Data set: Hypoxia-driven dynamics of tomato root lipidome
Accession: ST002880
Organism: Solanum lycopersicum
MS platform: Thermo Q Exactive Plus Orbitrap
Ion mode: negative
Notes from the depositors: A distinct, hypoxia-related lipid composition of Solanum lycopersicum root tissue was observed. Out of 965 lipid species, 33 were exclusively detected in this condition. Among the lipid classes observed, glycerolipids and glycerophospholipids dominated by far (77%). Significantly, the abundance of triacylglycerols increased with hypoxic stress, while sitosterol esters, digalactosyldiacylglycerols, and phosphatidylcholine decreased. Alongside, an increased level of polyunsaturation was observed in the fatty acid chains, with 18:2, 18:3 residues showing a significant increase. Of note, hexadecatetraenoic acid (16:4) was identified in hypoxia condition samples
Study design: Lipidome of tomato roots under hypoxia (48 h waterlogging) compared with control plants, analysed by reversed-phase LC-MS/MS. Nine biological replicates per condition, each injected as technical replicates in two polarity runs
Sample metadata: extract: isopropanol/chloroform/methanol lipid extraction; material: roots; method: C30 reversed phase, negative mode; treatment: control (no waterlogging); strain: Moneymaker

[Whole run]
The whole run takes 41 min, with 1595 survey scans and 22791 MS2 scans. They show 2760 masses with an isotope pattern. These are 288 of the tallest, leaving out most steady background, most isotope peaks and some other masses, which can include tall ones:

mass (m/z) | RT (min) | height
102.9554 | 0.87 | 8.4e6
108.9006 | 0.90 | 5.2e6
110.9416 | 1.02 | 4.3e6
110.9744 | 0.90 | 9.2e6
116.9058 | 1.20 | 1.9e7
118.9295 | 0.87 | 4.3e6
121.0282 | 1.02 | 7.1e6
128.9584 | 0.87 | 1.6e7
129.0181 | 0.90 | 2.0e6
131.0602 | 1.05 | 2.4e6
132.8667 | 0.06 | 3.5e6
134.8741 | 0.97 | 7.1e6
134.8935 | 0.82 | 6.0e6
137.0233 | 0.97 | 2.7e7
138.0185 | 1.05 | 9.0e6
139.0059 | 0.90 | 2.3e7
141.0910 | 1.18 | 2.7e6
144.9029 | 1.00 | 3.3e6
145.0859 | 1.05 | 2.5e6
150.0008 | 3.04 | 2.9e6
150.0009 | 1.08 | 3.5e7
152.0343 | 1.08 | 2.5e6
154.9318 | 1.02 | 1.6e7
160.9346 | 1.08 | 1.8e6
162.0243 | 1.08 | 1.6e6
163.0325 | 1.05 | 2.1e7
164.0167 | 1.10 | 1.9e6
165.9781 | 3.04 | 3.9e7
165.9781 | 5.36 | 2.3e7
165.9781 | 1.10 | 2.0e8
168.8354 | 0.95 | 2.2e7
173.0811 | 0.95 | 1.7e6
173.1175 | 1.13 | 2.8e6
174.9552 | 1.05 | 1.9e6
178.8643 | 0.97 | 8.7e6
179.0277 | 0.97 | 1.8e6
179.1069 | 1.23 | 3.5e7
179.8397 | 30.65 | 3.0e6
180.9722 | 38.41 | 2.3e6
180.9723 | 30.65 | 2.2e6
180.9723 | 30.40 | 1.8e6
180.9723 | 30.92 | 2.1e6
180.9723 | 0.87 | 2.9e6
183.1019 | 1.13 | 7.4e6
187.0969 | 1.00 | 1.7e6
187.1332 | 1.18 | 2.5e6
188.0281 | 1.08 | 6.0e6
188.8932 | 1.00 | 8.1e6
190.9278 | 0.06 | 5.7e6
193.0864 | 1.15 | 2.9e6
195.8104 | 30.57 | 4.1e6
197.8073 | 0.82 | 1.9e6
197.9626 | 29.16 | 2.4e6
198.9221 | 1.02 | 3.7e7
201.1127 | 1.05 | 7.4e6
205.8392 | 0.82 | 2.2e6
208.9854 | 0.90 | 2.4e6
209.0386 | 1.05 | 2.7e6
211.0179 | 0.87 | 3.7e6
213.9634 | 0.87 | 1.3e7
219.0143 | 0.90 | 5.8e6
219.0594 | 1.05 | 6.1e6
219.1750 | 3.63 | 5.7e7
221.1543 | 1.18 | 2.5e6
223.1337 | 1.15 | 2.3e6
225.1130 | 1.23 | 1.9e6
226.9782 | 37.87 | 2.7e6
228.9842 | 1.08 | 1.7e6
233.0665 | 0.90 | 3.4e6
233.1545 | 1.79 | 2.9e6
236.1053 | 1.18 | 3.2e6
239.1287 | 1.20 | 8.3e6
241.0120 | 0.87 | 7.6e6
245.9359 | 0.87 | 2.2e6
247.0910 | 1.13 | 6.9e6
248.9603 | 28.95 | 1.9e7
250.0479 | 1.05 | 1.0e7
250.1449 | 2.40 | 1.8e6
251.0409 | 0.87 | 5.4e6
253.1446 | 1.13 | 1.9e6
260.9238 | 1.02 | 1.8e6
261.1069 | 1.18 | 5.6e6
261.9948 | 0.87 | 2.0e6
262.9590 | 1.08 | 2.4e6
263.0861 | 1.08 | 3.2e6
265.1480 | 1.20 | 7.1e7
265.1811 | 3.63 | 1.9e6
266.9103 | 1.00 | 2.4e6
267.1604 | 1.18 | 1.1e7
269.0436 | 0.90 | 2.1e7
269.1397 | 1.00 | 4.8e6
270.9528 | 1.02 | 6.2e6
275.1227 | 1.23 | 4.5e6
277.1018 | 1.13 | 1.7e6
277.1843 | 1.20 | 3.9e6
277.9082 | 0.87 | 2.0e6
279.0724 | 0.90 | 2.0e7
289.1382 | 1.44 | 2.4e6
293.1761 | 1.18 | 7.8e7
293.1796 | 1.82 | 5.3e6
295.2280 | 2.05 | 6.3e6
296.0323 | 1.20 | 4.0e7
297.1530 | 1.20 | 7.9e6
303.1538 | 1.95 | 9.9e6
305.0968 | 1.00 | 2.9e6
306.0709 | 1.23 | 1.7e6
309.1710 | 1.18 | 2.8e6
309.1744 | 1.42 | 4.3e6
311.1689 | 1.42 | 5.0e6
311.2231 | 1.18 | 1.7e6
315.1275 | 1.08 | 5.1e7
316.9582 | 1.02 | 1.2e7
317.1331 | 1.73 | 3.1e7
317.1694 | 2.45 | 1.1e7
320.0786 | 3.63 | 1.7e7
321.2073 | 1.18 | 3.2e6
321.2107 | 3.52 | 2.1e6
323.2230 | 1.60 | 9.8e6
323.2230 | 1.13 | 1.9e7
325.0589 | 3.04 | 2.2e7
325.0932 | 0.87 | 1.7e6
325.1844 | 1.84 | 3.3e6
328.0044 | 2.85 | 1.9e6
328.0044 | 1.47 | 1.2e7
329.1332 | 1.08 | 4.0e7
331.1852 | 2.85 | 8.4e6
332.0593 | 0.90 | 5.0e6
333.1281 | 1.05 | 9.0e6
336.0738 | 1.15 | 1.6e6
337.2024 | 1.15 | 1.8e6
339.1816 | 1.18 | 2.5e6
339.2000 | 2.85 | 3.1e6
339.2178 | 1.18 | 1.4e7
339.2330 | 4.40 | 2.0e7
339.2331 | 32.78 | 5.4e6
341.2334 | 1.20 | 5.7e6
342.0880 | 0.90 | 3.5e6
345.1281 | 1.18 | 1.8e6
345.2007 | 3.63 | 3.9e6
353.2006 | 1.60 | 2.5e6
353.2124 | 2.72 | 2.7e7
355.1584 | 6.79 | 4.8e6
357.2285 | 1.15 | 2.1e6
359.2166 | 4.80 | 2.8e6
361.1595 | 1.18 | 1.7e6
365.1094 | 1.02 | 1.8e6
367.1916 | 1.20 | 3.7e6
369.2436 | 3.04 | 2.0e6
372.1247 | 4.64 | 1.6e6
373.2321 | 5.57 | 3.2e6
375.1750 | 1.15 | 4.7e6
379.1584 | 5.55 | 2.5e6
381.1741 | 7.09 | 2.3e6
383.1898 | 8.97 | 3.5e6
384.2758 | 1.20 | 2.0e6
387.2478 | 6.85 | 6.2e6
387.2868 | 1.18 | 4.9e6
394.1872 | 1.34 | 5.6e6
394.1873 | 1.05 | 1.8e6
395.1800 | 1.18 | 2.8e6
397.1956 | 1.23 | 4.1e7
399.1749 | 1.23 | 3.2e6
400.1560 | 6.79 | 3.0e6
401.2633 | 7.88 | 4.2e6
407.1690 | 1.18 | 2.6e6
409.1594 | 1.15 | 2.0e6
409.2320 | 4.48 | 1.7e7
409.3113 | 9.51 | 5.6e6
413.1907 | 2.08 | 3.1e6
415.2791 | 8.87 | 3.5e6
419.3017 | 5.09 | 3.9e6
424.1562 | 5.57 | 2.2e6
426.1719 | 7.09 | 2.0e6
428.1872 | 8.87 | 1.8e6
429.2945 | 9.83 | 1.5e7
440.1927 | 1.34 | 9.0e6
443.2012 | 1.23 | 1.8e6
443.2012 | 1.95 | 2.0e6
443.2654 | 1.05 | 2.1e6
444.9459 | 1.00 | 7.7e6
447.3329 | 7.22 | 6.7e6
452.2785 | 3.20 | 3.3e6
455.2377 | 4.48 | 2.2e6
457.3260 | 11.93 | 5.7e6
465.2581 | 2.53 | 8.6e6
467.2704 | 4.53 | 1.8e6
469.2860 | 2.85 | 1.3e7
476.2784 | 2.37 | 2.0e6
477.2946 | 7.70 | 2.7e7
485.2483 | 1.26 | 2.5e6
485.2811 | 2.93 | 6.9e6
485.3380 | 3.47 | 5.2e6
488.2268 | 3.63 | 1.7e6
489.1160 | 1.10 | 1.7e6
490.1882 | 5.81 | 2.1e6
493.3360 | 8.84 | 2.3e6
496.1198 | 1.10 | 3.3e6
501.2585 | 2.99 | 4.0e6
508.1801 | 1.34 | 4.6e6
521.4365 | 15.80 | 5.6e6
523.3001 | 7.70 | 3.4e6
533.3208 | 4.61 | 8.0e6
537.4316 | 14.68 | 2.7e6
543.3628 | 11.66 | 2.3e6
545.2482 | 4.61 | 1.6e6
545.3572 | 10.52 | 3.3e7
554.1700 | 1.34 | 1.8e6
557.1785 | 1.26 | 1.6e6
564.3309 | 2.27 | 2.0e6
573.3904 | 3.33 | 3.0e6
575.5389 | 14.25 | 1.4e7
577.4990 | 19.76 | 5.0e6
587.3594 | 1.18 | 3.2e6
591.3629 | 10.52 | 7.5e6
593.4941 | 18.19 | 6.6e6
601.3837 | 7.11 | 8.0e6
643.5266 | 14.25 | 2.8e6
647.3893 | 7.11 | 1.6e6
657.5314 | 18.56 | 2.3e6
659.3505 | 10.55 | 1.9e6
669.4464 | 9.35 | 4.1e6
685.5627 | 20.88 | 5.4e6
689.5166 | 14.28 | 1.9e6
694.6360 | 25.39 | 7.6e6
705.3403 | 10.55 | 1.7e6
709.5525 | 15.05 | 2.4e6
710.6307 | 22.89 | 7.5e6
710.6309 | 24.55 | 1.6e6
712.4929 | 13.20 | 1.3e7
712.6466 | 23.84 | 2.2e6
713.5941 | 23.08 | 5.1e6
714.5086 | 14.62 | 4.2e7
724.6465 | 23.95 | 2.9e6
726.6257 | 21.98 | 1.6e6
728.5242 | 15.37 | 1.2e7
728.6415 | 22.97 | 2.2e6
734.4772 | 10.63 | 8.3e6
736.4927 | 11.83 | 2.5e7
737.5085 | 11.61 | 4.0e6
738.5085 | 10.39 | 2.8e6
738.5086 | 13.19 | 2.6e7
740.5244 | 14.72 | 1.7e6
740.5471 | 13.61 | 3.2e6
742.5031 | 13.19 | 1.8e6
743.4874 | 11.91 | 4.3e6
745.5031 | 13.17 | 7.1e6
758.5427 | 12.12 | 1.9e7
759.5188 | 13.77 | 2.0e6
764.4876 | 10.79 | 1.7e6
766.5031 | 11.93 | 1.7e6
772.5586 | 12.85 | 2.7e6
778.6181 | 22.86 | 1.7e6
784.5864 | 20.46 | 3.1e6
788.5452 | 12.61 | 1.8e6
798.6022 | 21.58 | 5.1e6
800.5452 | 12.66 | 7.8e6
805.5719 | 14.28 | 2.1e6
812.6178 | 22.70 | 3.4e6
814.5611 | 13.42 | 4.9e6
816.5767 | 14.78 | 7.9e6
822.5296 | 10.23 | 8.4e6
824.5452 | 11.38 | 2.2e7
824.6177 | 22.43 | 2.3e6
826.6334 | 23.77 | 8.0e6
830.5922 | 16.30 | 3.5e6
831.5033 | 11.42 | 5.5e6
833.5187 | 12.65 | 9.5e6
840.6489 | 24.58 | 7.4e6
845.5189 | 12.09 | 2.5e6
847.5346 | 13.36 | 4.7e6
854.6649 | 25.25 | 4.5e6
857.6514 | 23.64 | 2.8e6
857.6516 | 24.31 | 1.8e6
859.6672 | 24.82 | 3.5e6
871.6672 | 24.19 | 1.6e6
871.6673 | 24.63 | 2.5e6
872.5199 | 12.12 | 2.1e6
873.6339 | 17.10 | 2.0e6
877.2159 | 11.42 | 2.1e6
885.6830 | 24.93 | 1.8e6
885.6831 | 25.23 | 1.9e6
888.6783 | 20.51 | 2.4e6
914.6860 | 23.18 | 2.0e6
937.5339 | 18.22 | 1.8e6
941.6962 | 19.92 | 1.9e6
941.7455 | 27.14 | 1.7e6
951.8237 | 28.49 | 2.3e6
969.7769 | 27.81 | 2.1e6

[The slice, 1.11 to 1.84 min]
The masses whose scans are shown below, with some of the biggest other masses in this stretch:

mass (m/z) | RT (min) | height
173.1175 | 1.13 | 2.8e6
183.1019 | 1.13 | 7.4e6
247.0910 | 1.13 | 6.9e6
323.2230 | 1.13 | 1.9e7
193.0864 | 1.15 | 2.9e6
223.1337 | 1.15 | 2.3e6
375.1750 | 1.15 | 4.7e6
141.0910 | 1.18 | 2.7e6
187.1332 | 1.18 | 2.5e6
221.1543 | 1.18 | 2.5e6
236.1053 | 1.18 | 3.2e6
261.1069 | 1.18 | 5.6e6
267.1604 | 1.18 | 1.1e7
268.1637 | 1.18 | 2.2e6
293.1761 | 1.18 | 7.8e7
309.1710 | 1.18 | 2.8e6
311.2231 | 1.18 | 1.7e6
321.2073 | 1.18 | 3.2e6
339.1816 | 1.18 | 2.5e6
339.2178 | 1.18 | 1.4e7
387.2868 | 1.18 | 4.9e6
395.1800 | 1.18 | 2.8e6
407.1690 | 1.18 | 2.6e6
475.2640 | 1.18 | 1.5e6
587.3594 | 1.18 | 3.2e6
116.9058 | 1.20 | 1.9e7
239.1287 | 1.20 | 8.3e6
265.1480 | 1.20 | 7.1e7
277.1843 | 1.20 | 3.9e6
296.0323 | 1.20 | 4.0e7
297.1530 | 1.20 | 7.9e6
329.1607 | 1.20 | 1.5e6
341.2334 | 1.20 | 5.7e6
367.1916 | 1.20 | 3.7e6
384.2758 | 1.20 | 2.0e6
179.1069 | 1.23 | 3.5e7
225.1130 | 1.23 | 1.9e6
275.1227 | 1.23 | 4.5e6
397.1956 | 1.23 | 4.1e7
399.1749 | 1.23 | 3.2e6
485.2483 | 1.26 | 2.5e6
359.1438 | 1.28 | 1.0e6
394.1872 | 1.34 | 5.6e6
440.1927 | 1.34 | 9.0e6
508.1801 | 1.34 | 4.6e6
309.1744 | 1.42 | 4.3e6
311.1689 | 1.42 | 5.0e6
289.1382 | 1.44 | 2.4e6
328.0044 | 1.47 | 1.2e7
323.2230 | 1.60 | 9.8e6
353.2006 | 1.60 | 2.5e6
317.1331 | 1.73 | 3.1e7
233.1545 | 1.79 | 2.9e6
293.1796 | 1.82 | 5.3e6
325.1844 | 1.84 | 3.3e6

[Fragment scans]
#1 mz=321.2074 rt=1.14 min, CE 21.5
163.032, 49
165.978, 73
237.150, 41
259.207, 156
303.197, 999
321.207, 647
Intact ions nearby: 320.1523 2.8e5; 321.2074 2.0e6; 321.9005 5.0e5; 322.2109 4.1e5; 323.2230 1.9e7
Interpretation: The ion is C19H29O4-.
Peak assignments: 321.207 precursor | 303.197 C19H27O3- loss of H2O | 259.207 C18H27O- loss of CH2O3 | 237.150 C14H21O3- loss of C5H8O

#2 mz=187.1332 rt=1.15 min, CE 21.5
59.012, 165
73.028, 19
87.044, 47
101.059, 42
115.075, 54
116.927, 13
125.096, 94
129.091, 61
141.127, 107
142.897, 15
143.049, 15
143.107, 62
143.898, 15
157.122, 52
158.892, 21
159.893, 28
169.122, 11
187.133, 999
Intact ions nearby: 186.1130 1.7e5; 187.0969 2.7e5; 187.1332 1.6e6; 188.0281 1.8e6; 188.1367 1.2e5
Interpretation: Losses from the precursor: CH2O to 157.122, CH2O2 to 141.127.

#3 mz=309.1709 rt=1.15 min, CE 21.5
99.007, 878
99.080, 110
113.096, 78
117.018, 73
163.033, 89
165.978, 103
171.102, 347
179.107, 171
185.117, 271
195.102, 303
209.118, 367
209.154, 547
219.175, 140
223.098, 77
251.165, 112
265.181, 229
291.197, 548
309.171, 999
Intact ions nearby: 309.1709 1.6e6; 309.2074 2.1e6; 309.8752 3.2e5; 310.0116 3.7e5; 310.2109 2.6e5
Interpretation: C17H25O5-; most likely C17H26O5 as [M-H]-. No structure assigned. The spectrum may be mixed.
Peak assignments: 309.171 precursor | 265.181 C16H25O3- loss of CO2 | 251.165 C15H23O3- loss of C2H2O2 | 223.098 C12H15O4- loss of C5H10O | 219.175 C15H23O- loss of C2H2O4 | 209.154 C13H21O2- loss of C4H4O3 | 209.118 C12H17O3- loss of C5H8O2 | 195.102 C11H15O3- loss of C6H10O2 | 185.117 C10H17O3- loss of C7H8O2 | 179.107 C11H15O2- loss of C6H10O3 | 171.102 C9H15O3- loss of C8H10O2

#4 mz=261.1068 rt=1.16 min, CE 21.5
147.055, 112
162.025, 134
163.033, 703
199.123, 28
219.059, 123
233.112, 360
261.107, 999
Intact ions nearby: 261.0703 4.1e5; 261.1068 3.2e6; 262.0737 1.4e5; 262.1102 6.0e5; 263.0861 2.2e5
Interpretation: Losses from the precursor: CO to 233.112, C3H6 to 219.059.

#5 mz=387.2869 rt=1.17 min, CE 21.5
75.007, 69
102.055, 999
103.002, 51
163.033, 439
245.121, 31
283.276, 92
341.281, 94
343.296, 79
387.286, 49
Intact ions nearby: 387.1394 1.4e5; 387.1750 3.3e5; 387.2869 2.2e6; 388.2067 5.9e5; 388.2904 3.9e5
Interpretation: Ion formula probably C20H39N2O5-. This scan alone may not settle the call.

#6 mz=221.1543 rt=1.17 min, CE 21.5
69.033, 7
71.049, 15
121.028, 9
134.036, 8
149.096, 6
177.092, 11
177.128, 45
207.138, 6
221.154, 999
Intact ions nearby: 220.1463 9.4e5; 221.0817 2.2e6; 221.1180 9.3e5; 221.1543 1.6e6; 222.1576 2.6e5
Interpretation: Ion formula probably C14H21O2-. This scan alone may not settle the call. The spectrum may be mixed.
Peak assignments: 221.154 precursor | 207.138 C13H19O2- loss of CH2 | 177.128 C12H17O- loss of C2H4O | 177.092 C11H13O2- loss of C3H8

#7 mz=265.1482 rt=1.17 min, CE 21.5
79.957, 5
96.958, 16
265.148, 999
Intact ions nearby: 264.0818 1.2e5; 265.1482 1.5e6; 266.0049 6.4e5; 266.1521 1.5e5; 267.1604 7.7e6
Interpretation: The ion is C12H25O4S-. This scan alone may not settle the call.

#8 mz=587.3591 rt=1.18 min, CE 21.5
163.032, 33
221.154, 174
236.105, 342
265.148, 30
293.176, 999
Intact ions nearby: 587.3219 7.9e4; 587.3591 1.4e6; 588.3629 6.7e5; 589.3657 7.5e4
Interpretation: Ion formula probably C34H51O8-.
Peak assignments: 293.176 C17H25O4- | 236.105 C13H16O4-• | 221.154 C14H21O2-

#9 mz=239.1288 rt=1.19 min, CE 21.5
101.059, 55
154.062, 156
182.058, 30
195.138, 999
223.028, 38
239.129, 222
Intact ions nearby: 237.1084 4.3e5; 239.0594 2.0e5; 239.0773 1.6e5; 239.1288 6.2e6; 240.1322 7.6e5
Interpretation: C13H19O4-; most likely C13H20O4 as [M-H]-. No structure assigned.
Structure candidates for C13H20O4 [M-H]-, most likely first: CC(C)CC(=O)C1=C(O)C(CC(C)C)OC1=O: 0.07 | CC(C)(C)C(=O)C1(O)OC(=O)C=C1C(C)(C)C (in silico): 0.07 | other: 0.86
Peak assignments: 239.129 precursor | 195.138 C12H19O2- loss of CO2

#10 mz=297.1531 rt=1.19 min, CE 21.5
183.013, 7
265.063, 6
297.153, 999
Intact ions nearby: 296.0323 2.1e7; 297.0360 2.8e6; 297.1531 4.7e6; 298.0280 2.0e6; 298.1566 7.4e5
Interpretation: C16H25O3S-; most likely C16H26O3S as [M-H]-. No structure assigned. Likely class: Benzene and substituted derivatives. This scan alone may not settle the call.
Peak assignments: 297.153 precursor | 183.013 C8H7O3S- loss of C8H18

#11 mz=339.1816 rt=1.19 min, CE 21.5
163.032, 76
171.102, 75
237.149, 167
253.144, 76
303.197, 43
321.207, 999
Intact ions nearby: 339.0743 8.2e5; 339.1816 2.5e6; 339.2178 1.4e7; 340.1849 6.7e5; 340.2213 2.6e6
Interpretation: Ion formula probably C18H27O6-. This scan alone may not settle the call. Much of the strong signal is not assigned to this ion. The spectrum may be mixed.

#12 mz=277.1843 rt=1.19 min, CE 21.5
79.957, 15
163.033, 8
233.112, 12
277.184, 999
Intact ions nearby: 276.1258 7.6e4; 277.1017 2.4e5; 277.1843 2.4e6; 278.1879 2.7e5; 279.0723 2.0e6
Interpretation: Ion formula probably C14H29O3S-. This scan alone may not settle the call.

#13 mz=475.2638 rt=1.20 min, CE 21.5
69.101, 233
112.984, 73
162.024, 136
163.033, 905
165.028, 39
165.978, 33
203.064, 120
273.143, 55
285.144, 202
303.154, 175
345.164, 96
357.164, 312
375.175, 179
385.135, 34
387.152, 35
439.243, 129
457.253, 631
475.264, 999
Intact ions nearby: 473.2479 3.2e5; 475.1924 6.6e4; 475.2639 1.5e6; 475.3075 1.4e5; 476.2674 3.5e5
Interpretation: Losses from the precursor: H2O to 457.253, 2 H2O to 439.243.

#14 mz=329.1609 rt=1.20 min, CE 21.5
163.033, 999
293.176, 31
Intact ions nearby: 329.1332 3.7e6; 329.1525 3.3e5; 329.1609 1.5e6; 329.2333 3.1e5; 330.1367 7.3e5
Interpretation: The ion is C16H25O7-. This scan alone may not settle the call. Much of the strong signal is not assigned to this ion. The spectrum may be mixed.

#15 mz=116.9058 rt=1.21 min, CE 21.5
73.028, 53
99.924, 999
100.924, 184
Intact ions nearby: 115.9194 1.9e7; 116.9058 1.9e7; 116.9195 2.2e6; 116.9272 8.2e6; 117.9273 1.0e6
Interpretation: Likely inorganic or metal-containing ion. This scan alone may not settle the call.

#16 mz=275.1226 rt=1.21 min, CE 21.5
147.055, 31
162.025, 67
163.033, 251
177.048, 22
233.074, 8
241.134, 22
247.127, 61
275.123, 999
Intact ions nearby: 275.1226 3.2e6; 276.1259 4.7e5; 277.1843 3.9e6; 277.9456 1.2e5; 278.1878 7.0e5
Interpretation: C15H19N2OS-; most likely C15H20N2OS as [M-H]-. No structure assigned.

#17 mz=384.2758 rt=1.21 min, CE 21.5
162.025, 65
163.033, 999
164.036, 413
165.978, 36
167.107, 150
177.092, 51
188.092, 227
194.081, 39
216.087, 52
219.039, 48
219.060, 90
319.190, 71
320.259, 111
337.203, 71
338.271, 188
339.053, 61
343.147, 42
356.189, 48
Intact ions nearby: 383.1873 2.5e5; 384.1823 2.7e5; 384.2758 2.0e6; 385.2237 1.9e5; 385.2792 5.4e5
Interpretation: Ion formula probably C21H38NO5-.

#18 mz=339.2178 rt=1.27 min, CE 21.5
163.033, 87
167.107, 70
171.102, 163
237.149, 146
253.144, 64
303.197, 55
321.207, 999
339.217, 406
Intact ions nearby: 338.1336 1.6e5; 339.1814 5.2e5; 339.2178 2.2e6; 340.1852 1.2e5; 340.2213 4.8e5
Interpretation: C19H31O5-; most likely C19H32O5 as [M-H]-. No structure assigned.
Peak assignments: 339.217 precursor | 321.207 C19H29O4- loss of H2O | 303.197 C19H27O3- loss of 2 H2O | 253.144 C14H21O4- loss of C5H10O | 237.149 C14H21O3- loss of C5H10O2 | 171.102 C9H15O3- loss of C10H16O2

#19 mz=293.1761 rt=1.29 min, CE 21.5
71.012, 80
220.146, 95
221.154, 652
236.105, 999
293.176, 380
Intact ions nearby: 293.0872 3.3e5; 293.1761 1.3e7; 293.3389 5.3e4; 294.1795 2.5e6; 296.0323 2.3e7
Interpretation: Comes out with scan 11, and the two masses fit one molecule, C17H26O4, as [M+HCOO]- there and [M-H]- here. That would make the ion C17H25O4-.
Peak assignments: 293.176 precursor | 236.105 C13H16O4-• | 221.154 C14H21O2- loss of C3H4O2

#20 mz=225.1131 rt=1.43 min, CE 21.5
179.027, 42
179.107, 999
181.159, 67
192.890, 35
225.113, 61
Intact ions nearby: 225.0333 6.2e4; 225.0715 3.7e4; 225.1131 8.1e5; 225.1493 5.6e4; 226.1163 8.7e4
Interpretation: Ion formula probably C12H17O4-. This scan alone may not settle the call.
Peak assignments: 225.113 precursor | 179.107 C11H15O2- loss of CH2O2

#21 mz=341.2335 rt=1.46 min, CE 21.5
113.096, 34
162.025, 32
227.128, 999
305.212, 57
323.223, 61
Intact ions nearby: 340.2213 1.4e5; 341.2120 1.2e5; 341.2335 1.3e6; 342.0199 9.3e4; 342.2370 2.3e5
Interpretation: The ion is C19H33O5-. Likely class: Fatty Acyls.
Peak assignments: 323.223 C19H31O4- loss of H2O | 305.212 C19H29O3- loss of 2 H2O | 227.128 C12H19O4- loss of C7H14O

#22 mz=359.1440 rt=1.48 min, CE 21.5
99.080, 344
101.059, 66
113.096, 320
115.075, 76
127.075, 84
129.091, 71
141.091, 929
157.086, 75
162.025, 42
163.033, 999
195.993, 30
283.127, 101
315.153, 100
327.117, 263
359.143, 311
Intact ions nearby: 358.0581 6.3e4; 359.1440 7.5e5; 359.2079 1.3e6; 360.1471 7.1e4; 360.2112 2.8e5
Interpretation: No confident match or formula. The spectrum may be mixed.

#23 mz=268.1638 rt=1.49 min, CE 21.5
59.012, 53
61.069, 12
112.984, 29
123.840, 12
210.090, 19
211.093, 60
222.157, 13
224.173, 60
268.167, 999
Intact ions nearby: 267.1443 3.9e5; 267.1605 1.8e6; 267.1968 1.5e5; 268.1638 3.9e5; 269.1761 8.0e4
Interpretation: The ion is C15H23O4-. What was isolated is the M+1 isotope of that ion.

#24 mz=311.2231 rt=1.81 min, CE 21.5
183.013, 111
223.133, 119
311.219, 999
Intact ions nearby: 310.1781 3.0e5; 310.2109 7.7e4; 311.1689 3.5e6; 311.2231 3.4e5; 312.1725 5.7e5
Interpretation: The ion is C18H31O4-.
Peak assignments: 311.219 precursor | 223.133 C13H19O3- loss of C5H12O

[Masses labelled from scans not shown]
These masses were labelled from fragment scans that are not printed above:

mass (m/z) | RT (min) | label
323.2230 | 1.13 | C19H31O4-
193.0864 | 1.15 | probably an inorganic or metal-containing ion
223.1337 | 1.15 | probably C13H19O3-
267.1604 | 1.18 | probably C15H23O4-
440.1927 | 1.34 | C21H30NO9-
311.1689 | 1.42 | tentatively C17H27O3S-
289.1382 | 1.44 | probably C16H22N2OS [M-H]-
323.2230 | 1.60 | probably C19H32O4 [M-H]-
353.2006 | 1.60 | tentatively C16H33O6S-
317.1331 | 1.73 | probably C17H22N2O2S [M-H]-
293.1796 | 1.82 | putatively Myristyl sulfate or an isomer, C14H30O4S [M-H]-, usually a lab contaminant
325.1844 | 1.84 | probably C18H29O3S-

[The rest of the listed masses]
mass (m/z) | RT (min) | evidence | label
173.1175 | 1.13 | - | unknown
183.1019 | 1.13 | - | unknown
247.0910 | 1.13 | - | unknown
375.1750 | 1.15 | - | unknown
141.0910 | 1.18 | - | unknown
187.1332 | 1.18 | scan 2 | unknown
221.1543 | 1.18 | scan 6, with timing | C14H21O2-, probably an in-source fragment of the molecule that gives 293.1761 (C17H26O4)
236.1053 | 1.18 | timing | probably an in-source fragment of the molecule that gives 293.1761 (C17H26O4)
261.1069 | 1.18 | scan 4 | unknown
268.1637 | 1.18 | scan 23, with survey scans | probably an isotope peak of 267.1604
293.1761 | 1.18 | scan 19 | C17H25O4-, which with 339.1816, 407.1690, 587.3594, 221.1543 and 236.1053 fits [M-H]- of C17H26O4
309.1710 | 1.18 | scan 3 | probably C17H26O5 [M-H]- (the spectrum may be mixed)
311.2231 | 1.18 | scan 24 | C18H31O4-
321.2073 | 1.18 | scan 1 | C19H29O4-
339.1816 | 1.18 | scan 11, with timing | probably [M+HCOO]- of the molecule that gives 293.1761 (C17H26O4)
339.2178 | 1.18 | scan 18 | probably C19H32O5 [M-H]-
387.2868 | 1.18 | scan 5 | tentatively C20H39N2O5-
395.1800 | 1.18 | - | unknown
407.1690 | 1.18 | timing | probably [M+CF3COO]- of the molecule that gives 293.1761 (C17H26O4)
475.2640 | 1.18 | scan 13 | unknown
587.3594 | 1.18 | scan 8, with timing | probably [2M-H]- of the molecule that gives 293.1761 (C17H26O4)
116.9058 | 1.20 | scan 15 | probably an inorganic or metal-containing ion
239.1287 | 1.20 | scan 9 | probably C13H20O4 [M-H]-
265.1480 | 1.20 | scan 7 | probably C12H25O4S-
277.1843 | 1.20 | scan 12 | tentatively C14H29O3S-
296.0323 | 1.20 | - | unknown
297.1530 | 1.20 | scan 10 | probably C16H26O3S [M-H]-
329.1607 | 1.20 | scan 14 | probably C16H25O7- (the spectrum may be mixed)
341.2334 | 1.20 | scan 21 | C19H33O5-
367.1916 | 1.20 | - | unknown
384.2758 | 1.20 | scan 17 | tentatively C21H38NO5-
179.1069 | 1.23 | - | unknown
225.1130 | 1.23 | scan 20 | tentatively C12H17O4-
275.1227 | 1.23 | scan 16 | probably C15H20N2OS [M-H]-
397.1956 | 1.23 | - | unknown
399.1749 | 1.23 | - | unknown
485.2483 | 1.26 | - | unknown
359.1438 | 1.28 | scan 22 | unknown
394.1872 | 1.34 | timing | probably [M-H]- of the molecule that gives 440.1927 (C20H29NO7)
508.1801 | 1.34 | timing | probably [M+HCOO+HCOONa]- of the molecule that gives 440.1927 (C20H29NO7)
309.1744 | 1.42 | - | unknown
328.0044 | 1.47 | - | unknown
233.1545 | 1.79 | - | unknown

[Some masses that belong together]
- At 1.18 min, 6 masses probably come from one molecule, C17H26O4: 293.1761 [M-H]-, 339.1816 [M+HCOO]-, 407.1690 [M+CF3COO]-, 587.3594 [2M-H]-, 221.1543 fragment and 236.1053 fragment.
- At 1.34 min, 3 masses probably come from one molecule, C20H29NO7: 440.1927 [M+HCOO]-, 394.1872 [M-H]- and 508.1801 [M+HCOO+HCOONa]-.